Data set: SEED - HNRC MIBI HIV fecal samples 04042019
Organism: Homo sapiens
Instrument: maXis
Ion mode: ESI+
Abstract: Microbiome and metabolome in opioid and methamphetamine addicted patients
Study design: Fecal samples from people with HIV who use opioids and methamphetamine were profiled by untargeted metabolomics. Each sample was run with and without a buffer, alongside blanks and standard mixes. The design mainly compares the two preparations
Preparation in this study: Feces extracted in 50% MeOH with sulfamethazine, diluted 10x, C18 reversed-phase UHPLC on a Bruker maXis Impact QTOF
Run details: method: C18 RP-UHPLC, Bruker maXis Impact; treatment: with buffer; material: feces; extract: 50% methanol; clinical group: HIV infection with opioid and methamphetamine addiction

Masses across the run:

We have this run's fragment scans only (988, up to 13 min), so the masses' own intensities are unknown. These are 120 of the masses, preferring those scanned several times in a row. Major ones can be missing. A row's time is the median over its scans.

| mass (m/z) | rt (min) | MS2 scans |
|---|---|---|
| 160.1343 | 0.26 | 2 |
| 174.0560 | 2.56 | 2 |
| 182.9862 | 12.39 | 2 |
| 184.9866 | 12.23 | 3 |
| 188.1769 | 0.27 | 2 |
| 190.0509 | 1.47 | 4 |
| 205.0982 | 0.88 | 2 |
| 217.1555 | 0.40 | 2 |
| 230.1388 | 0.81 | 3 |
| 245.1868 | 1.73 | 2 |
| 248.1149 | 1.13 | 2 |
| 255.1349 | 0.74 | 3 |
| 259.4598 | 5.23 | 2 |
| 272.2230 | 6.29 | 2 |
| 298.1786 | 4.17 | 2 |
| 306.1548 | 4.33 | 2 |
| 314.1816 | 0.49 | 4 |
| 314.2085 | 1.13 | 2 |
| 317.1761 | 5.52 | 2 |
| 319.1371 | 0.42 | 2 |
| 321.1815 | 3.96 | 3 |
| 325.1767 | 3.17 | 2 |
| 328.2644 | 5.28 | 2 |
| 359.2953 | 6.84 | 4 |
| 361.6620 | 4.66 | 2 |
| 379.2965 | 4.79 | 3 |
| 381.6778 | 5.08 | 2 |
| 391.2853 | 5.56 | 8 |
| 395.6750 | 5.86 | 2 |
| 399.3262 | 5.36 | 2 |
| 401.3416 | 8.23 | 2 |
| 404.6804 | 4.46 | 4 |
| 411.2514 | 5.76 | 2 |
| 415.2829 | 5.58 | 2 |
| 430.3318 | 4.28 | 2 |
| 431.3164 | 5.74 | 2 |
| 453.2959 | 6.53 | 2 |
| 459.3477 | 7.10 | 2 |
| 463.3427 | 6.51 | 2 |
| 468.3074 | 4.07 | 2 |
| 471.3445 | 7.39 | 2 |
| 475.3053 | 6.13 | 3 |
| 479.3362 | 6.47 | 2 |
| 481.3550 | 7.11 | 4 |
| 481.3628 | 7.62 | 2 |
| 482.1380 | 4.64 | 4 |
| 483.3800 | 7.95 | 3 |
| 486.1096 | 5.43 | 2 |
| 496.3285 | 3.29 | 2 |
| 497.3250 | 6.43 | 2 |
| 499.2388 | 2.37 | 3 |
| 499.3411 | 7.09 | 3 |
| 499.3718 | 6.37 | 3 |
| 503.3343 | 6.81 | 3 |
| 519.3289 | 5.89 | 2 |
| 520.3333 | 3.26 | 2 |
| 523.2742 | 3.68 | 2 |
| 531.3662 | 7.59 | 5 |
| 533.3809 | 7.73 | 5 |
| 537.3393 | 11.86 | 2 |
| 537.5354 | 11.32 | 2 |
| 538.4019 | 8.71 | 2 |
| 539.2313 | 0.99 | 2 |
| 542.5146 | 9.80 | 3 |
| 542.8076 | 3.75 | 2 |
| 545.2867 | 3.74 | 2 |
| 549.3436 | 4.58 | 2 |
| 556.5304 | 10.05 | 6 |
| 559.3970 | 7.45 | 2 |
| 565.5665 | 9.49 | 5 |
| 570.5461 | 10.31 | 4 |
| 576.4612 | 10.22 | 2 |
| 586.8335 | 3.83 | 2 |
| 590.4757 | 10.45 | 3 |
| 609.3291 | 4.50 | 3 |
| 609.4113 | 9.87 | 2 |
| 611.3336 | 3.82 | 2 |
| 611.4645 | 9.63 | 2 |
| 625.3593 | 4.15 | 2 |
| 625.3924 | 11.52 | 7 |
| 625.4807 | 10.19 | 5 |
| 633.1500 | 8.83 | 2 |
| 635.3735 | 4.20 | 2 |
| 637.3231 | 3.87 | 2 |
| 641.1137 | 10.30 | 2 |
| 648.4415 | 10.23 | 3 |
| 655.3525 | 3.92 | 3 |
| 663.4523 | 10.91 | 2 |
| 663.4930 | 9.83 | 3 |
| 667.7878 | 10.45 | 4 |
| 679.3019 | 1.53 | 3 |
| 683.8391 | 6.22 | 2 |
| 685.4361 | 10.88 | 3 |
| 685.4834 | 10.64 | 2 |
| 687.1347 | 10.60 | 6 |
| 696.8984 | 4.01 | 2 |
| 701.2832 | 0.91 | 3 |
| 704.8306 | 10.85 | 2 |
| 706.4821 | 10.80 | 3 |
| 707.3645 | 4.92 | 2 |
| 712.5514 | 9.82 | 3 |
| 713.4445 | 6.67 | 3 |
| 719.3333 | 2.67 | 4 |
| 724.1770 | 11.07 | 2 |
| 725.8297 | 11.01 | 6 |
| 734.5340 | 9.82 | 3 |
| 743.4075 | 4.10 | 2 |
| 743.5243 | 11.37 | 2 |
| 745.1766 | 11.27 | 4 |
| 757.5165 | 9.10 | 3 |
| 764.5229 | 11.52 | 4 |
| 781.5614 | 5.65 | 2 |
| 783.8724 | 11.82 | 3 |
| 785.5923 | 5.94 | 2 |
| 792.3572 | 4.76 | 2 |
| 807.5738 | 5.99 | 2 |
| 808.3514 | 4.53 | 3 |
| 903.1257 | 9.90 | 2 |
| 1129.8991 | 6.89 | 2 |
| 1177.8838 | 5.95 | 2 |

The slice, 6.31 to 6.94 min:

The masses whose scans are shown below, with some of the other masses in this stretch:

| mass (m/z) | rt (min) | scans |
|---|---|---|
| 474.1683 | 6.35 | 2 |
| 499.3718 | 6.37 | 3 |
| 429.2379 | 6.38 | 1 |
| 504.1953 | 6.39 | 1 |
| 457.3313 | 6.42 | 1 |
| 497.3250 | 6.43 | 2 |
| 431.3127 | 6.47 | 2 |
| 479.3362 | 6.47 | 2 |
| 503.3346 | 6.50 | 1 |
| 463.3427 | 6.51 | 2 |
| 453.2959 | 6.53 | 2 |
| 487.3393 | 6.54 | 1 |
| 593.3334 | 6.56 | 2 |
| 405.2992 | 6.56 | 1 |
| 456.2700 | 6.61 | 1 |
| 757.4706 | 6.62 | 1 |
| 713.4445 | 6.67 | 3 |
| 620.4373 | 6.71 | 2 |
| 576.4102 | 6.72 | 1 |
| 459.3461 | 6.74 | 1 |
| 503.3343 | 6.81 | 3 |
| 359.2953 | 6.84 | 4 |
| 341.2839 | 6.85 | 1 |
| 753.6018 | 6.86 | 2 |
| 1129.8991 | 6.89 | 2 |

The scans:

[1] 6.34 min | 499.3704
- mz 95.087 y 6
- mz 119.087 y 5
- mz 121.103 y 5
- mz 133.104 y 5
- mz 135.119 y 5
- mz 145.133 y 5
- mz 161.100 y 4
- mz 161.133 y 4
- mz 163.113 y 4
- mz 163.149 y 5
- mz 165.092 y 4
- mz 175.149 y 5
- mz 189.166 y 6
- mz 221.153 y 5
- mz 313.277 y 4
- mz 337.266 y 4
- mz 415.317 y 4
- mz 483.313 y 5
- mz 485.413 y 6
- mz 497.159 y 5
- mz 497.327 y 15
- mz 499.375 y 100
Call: By mass alone: 135.119 C10H15+, 121.103 C9H13+, 119.087 C9H11+, 95.087 C7H11+.

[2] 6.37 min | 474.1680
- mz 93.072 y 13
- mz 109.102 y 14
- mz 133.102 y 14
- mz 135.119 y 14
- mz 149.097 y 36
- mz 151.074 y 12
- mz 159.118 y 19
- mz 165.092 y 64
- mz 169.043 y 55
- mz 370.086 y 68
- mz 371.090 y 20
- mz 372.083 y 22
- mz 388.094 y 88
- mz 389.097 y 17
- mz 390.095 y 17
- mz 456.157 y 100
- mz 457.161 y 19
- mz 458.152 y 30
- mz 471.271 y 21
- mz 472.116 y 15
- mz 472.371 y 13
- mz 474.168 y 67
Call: Ion C25H29ClNO6+, likely [M+H]+ of C25H28ClNO6; structure open. This scan alone may not settle the call.
Possible structures for C25H28ClNO6 [M+H]+ (probability):
CCOc1c(Cl)cccc1Cc1cc2c(=O)c(C(=O)O)cn(C(CO)C(C)C)c2cc1OC (in silico): 13%
none of these: 87%
Peak assignments:
474.168 C25H29ClNO6+ precursor
456.157 C25H27ClNO5+ (H2O lost)
390.095 C23H17ClNO3+
388.094 C20H19ClNO5+ (C5H10O lost)
372.083 C23H15ClNO2+
370.086 C20H17ClNO4+
169.043 C9H10ClO+
165.092 C10H13O2+
159.118 C12H15+
149.097 C10H13O+
135.119 C10H15+
133.102 C10H13+
109.102 C8H13+

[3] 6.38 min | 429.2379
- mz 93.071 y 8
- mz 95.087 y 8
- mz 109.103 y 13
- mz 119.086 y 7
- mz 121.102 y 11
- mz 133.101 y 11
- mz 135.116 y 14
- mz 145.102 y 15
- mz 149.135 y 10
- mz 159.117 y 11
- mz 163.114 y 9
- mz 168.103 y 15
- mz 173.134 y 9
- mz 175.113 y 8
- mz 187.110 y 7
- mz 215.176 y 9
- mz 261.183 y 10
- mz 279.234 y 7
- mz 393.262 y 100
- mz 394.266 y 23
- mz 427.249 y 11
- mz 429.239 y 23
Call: Precursor loses HCl to 393.262. By mass alone: 173.134 C13H17+, 149.135 C11H17+, 109.103 C8H13+, 95.087 C7H11+, 93.071 C7H9+.

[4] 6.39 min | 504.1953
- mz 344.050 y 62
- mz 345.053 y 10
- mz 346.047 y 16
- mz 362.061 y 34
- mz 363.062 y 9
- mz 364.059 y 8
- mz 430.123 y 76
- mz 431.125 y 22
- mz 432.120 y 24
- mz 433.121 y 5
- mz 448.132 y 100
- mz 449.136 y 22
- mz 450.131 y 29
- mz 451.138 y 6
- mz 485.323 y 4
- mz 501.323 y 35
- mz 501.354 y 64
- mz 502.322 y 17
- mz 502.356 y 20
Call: Ion formula probably C31H28FNNaO3+. This ion alone may not settle the call.
Peak assignments:
448.132 C27H20FNNaO3+ (C4H8 lost)
430.123 C27H18FNNaO2+ (C4H10O lost)

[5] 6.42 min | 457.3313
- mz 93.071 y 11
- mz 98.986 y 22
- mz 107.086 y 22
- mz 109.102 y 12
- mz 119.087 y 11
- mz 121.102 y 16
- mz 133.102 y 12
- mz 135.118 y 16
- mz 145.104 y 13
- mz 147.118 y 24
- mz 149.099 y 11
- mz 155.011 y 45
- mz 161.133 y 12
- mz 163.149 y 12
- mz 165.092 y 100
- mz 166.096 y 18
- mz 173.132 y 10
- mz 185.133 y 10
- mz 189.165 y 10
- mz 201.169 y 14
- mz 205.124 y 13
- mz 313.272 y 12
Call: Ion C29H45O4+, likely [M+H]+ of C29H44O4; structure open. This scan alone may not settle the call.
Possible structures for C29H44O4 [M+H]+ (probability):
CC(=CCCC(C)=CCCC1(C)CCc2c(C)c(O)c(C)c(C)c2O1)CCC=C(CO)CO: 13%
CC(=CCCC1(C)CCc2c(C)c(O)c(C)c(C)c2O1)CCC=C(C)CCCC(C)C(=O)O (in silico): 4%
none of these: 83%
Peak assignments:
205.124 C13H17O2+
189.165 C14H21+
185.133 C14H17+
165.092 C10H13O2+
163.149 C12H19+
161.133 C12H17+
149.099 C10H13O+
147.118 C11H15+
145.104 C11H13+
135.118 C10H15+
133.102 C10H13+
121.102 C9H13+
119.087 C9H11+
109.102 C8H13+
107.086 C8H11+
93.071 C7H9+

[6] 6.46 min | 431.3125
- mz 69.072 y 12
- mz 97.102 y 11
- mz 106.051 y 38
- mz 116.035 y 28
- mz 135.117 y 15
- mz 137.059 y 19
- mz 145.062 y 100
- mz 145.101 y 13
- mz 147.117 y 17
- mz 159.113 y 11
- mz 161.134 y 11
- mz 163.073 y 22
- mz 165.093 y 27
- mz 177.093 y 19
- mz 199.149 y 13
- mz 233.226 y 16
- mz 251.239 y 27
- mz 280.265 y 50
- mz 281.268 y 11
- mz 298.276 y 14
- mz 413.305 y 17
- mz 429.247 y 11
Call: [M+H]+ of C22H42N2O6; a weak lead is N-3-hydroxy-13-methyl-hexadecanoyl glycyl-serine, CC(C)CCCCCCCCCCCC(O)CC(=O)NCC(=O)NC(CO)C(=O)O or something close to it.
Peak assignments:
413.305 C22H41N2O5+ (H2O lost)
298.276 C18H36NO2+
280.265 C18H34NO+
251.239 C17H31O+
199.149 C15H19+
177.093 C11H13O2+
165.093 C10H13O2+
163.073 C5H11N2O4+
161.134 C12H17+
159.113 C7H15N2O2+
147.117 C11H15+
145.101 C11H13+
145.062 C5H9N2O3+
137.059 C8H9O2+
135.117 C10H15+
116.035 C4H6NO3+
106.051 C3H8NO3+
97.102 C7H13+
69.072 C5H9+

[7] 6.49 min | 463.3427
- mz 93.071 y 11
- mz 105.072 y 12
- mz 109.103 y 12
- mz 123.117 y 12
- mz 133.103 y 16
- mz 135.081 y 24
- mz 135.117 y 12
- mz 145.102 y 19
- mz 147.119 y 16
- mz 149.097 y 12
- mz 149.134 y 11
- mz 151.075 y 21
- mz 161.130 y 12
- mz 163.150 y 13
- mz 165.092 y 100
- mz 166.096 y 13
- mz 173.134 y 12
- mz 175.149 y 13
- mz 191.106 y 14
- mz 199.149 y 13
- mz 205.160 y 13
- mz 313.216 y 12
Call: Ion formula probably C28H47O5+. This ion alone may not settle the call.
Peak assignments:
205.160 C14H21O+
199.149 C15H19+
175.149 C13H19+
173.134 C13H17+
165.092 C10H13O2+
163.150 C12H19+
151.075 C9H11O2+
149.134 C11H17+
149.097 C10H13O+
147.119 C11H15+
145.102 C11H13+
135.117 C10H15+
135.081 C9H11O+
133.103 C10H13+
123.117 C9H15+
109.103 C8H13+
105.072 C8H9+
93.071 C7H9+

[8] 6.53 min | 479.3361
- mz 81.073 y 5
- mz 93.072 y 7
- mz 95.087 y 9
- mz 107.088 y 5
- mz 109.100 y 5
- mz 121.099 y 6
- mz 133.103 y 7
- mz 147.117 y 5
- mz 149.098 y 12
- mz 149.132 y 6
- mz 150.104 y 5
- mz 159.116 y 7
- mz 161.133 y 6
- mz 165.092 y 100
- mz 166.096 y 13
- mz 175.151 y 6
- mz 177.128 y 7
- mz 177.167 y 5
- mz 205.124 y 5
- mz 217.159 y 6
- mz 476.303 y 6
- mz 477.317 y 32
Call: By mass alone: 133.103 C10H13+, 95.087 C7H11+.

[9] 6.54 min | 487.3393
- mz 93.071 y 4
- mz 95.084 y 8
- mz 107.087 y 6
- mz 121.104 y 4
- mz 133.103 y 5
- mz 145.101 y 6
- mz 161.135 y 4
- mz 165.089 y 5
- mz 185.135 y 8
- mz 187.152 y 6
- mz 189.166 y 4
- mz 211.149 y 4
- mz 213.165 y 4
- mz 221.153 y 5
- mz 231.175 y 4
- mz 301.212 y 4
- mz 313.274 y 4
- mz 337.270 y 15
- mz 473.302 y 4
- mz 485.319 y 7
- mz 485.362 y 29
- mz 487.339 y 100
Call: By mass alone: 133.103 C10H13+, 107.087 C8H11+, 93.071 C7H9+.

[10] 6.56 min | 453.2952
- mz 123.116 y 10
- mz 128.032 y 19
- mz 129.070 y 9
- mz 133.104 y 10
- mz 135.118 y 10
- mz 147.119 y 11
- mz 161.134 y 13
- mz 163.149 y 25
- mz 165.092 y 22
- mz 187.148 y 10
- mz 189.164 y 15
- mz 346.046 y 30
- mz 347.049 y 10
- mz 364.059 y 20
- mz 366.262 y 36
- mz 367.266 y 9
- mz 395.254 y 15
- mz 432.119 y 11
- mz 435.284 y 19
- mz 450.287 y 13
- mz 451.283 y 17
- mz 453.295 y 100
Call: Comes out with scan 6, and together they fit one molecule, C22H42N2O6, as [M+H]+ there and [M+Na]+ here. That would make the ion C22H42N2NaO6+.
Possible structures for C22H42N2O6 [M+Na]+ (probability):
N-3-hydroxy-13-methyl-hexadecanoyl glycyl-serine, CC(C)CCCCCCCCCCCC(O)CC(=O)NCC(=O)NC(CO)C(=O)O: 21%
CCCCCCCCCCCCCCC(O)CC(=O)NCC(=O)NC(CO)C(=O)O (in silico): 5%
CCCC(C)CCCCCCCCCC(O)CC(=O)NCC(=O)NC(CO)C(=O)O: 3%
none of these: 71%
Peak assignments:
453.295 C22H42N2NaO6+ precursor
435.284 C22H40N2NaO5+ (H2O lost)
366.262 C19H37NNaO4+ (C3H5NO2 lost)
165.092 C10H13O2+
163.149 C12H19+
161.134 C12H17+
147.119 C11H15+
135.118 C10H15+
128.032 C3H7NNaO3+

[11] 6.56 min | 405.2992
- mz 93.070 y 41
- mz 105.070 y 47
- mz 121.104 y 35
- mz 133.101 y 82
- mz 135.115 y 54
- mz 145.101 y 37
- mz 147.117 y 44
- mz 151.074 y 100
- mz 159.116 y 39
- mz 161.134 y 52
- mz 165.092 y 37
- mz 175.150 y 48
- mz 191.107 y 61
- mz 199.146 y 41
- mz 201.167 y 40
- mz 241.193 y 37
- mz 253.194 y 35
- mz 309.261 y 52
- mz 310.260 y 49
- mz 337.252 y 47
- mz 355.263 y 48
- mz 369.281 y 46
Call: Ion formula probably C25H41O4+.
Peak assignments:
369.281 C25H37O2+ (2 H2O lost)
355.263 C24H35O2+
337.252 C24H33O+
309.261 C23H33+
201.167 C15H21+
191.107 C12H15O2+
175.150 C13H19+
165.092 C10H13O2+
161.134 C12H17+
147.117 C11H15+
145.101 C11H13+
133.101 C10H13+
105.070 C8H9+
93.070 C7H9+

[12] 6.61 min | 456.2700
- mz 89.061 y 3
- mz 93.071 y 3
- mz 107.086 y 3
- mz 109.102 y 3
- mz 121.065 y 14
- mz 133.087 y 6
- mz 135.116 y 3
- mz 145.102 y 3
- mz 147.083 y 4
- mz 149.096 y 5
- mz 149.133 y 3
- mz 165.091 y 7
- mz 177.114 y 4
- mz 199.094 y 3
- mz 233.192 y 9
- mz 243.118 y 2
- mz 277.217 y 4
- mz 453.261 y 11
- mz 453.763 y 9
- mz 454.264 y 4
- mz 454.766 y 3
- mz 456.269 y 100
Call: By mass alone: 109.102 C8H13+, 93.071 C7H9+, 89.061 C4H9O2+. Often a marker: 89.061 (polyethylene glycol unit); isomers are possible.

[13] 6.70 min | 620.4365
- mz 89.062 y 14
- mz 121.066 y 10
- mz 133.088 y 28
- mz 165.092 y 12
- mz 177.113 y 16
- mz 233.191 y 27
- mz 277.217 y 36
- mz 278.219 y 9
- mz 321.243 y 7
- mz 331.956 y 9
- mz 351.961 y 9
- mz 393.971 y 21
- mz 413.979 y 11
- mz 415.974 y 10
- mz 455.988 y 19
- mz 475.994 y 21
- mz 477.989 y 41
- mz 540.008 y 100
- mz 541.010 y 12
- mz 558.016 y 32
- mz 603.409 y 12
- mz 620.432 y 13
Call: Ion formula probably C32H62NO10+. Some main peaks are unassigned, so the spectrum may be mixed.

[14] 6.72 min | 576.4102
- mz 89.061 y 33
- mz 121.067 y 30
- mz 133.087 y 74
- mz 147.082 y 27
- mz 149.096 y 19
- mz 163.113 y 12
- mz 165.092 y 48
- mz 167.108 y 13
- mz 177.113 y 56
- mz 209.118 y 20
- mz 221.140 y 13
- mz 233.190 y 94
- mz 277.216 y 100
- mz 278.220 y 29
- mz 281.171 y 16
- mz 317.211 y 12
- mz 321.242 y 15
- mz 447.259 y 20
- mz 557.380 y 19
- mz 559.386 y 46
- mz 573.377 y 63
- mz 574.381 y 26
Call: Tentatively Anapoe-X-114, CC(C)(C)CC(C)(C)c1ccc(OCCOCCOCCOCCOCCOCCOCCOCCO)cc1 (C30H54O9, [M+NH4]+).
Possible structures for C30H54O9 [M+NH4]+ (probability):
Anapoe-X-114, CC(C)(C)CC(C)(C)c1ccc(OCCOCCOCCOCCOCCOCCOCCOCCO)cc1: 56%
none of these: 44%
Peak assignments:
559.386 C30H55O9+ (NH3 lost)
447.259 C22H39O9+
277.216 C18H29O2+
233.190 C16H25O+
221.140 C10H21O5+
209.118 C12H17O3+
177.113 C8H17O4+
167.108 C10H15O2+
165.092 C10H13O2+
163.113 C11H15O+
149.096 C10H13O+
147.082 C10H11O+
133.087 C6H13O3+
121.067 C8H9O+
89.061 C4H9O2+

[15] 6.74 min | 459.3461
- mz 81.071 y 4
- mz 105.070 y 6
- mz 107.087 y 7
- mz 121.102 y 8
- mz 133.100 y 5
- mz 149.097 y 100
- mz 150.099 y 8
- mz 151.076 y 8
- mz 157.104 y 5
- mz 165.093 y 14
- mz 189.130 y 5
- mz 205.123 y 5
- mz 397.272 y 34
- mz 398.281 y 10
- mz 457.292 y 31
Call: Ion C29H47O4+, likely [M+H]+ of C29H46O4; structure open. This scan alone may not settle the call.
Peak assignments:
205.123 C13H17O2+
189.130 C13H17O+
165.093 C10H13O2+
157.104 C12H13+
151.076 C9H11O2+
149.097 C10H13O+
121.102 C9H13+
107.087 C8H11+
105.070 C8H9+
81.071 C6H9+

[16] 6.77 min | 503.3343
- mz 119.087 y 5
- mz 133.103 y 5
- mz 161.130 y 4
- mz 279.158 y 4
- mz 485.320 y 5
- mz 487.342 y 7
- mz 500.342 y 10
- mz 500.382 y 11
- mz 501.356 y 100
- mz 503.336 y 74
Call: Ion formula probably C28H48NaO6+. This scan alone may not settle the call. Some main peaks are unassigned, so the spectrum may be mixed.

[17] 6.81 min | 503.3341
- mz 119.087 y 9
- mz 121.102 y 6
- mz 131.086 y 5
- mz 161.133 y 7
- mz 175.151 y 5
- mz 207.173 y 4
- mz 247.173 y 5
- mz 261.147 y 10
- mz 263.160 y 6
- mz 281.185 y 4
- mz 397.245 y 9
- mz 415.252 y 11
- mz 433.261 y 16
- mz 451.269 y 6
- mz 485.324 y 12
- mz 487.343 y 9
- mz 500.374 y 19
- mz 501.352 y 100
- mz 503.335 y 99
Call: Ion formula probably C28H48NaO6+. This scan alone may not settle the call.

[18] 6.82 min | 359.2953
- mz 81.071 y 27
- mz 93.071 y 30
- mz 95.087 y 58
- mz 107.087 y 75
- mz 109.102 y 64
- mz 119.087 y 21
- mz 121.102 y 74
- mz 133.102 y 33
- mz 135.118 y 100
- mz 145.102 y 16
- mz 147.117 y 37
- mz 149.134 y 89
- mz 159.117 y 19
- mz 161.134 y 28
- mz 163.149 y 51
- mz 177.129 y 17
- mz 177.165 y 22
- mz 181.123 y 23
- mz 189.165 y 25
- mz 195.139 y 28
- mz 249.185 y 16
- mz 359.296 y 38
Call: Composition C24H39O2+; not identified further.
Peak assignments:
359.296 C24H39O2+ precursor
249.185 C16H25O2+
195.139 C12H19O2+
189.165 C14H21+
181.123 C11H17O2+
177.165 C13H21+
177.129 C12H17O+
163.149 C12H19+
161.134 C12H17+
159.117 C12H15+
149.134 C11H17+
147.117 C11H15+
145.102 C11H13+
135.118 C10H15+
133.102 C10H13+
121.102 C9H13+
119.087 C9H11+
109.102 C8H13+
107.087 C8H11+
95.087 C7H11+
93.071 C7H9+
81.071 C6H9+

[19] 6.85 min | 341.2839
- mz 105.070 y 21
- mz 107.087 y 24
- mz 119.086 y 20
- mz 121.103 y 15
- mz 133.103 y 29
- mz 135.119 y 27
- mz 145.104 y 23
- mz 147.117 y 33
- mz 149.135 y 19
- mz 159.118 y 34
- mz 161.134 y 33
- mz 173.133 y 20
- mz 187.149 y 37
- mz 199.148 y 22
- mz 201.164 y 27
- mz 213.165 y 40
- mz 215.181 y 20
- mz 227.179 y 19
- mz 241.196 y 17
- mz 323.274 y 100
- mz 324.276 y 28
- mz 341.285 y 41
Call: Composition C24H37O+; not identified further.
Peak assignments:
341.285 C24H37O+ precursor
323.274 C24H35+ (H2O lost)
241.196 C18H25+
227.179 C17H23+
215.181 C16H23+
213.165 C16H21+
201.164 C15H21+
199.148 C15H19+
187.149 C14H19+
173.133 C13H17+
161.134 C12H17+
159.118 C12H15+
149.135 C11H17+
147.117 C11H15+
145.104 C11H13+
135.119 C10H15+
133.103 C10H13+
121.103 C9H13+
119.086 C9H11+
107.087 C8H11+
105.070 C8H9+

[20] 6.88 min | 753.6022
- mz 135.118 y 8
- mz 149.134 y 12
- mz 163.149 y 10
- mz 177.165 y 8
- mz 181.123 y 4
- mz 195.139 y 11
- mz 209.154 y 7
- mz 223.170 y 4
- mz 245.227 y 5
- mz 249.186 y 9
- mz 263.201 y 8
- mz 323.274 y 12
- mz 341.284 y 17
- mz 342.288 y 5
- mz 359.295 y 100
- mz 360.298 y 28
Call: Composition C48H81O6+; not identified further.
Peak assignments:
359.295 C24H39O2+
341.284 C24H37O+
323.274 C24H35+
263.201 C17H27O2+
249.186 C16H25O2+
245.227 C18H29+
223.170 C14H23O2+
209.154 C13H21O2+
195.139 C12H19O2+
181.123 C11H17O2+
177.165 C13H21+
163.149 C12H19+
149.134 C11H17+
135.118 C10H15+

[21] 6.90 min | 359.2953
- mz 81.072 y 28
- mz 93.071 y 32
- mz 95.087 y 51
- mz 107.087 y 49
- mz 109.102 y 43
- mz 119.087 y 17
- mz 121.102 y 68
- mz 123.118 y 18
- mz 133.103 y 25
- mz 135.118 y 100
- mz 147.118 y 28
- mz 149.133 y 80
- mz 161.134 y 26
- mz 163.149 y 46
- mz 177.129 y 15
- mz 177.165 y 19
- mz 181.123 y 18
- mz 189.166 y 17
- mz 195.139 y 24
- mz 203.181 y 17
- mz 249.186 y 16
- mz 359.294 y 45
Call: Composition C24H39O2+; not identified further.
Peak assignments:
359.294 C24H39O2+ precursor
249.186 C16H25O2+
203.181 C15H23+
195.139 C12H19O2+
189.166 C14H21+
181.123 C11H17O2+
177.165 C13H21+
177.129 C12H17O+
163.149 C12H19+
161.134 C12H17+
149.133 C11H17+
147.118 C11H15+
135.118 C10H15+
133.103 C10H13+
123.118 C9H15+
121.102 C9H13+
119.087 C9H11+
109.102 C8H13+
107.087 C8H11+
95.087 C7H11+
93.071 C7H9+
81.072 C6H9+

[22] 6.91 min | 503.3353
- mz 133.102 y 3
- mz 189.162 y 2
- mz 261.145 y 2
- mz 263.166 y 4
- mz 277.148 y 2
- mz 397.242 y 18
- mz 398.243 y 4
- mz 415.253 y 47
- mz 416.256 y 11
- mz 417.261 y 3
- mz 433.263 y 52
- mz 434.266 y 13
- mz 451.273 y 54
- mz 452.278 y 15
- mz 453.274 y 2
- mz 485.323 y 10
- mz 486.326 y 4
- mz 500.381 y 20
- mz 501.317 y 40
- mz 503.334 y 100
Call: Ion formula probably C28H48NaO6+. This scan alone may not settle the call.

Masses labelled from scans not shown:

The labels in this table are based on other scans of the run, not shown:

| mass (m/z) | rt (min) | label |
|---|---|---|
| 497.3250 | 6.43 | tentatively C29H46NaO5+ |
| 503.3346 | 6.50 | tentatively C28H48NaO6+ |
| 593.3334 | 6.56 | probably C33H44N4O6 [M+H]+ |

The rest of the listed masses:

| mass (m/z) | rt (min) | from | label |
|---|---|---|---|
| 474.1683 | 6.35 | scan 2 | probably C25H28ClNO6 [M+H]+ |
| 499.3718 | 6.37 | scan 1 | unknown |
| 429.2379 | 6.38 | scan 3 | unknown |
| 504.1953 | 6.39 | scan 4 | tentatively C31H28FNNaO3+ |
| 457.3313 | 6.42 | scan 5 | probably C29H44O4 [M+H]+ |
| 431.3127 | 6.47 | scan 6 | tentatively N-3-hydroxy-13-methyl-hexadecanoyl glycyl-serine or an isomer, C22H42N2O6 [M+H]+ |
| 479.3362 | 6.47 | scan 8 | unknown |
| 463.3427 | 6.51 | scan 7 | tentatively C28H47O5+ |
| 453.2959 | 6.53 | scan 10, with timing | probably [M+Na]+ of the molecule that gives 431.3127 (C22H42N2O6) |
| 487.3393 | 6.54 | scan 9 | unknown |
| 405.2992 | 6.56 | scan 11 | tentatively C25H41O4+ |
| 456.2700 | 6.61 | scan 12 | unknown |
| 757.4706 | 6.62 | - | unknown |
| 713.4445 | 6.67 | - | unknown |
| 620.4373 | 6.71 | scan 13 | tentatively C32H62NO10+ (the spectrum may be mixed) |
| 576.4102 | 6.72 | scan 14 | tentatively Anapoe-X-114, C30H54O9 [M+NH4]+, usually a lab contaminant |
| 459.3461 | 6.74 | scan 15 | probably C29H46O4 [M+H]+ |
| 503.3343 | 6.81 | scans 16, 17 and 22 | tentatively C28H48NaO6+ (the spectrum may be mixed) |
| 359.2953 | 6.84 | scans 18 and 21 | C24H39O2+ |
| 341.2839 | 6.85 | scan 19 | C24H37O+ |
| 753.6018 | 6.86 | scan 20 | C48H81O6+ |
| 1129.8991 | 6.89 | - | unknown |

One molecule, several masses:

- At 6.47 min, 2 masses probably come from one molecule, tentatively N-3-hydroxy-13-methyl-hexadecanoyl glycyl-serine or an isomer (C22H42N2O6): 431.3127 [M+H]+ and 453.2959 [M+Na]+.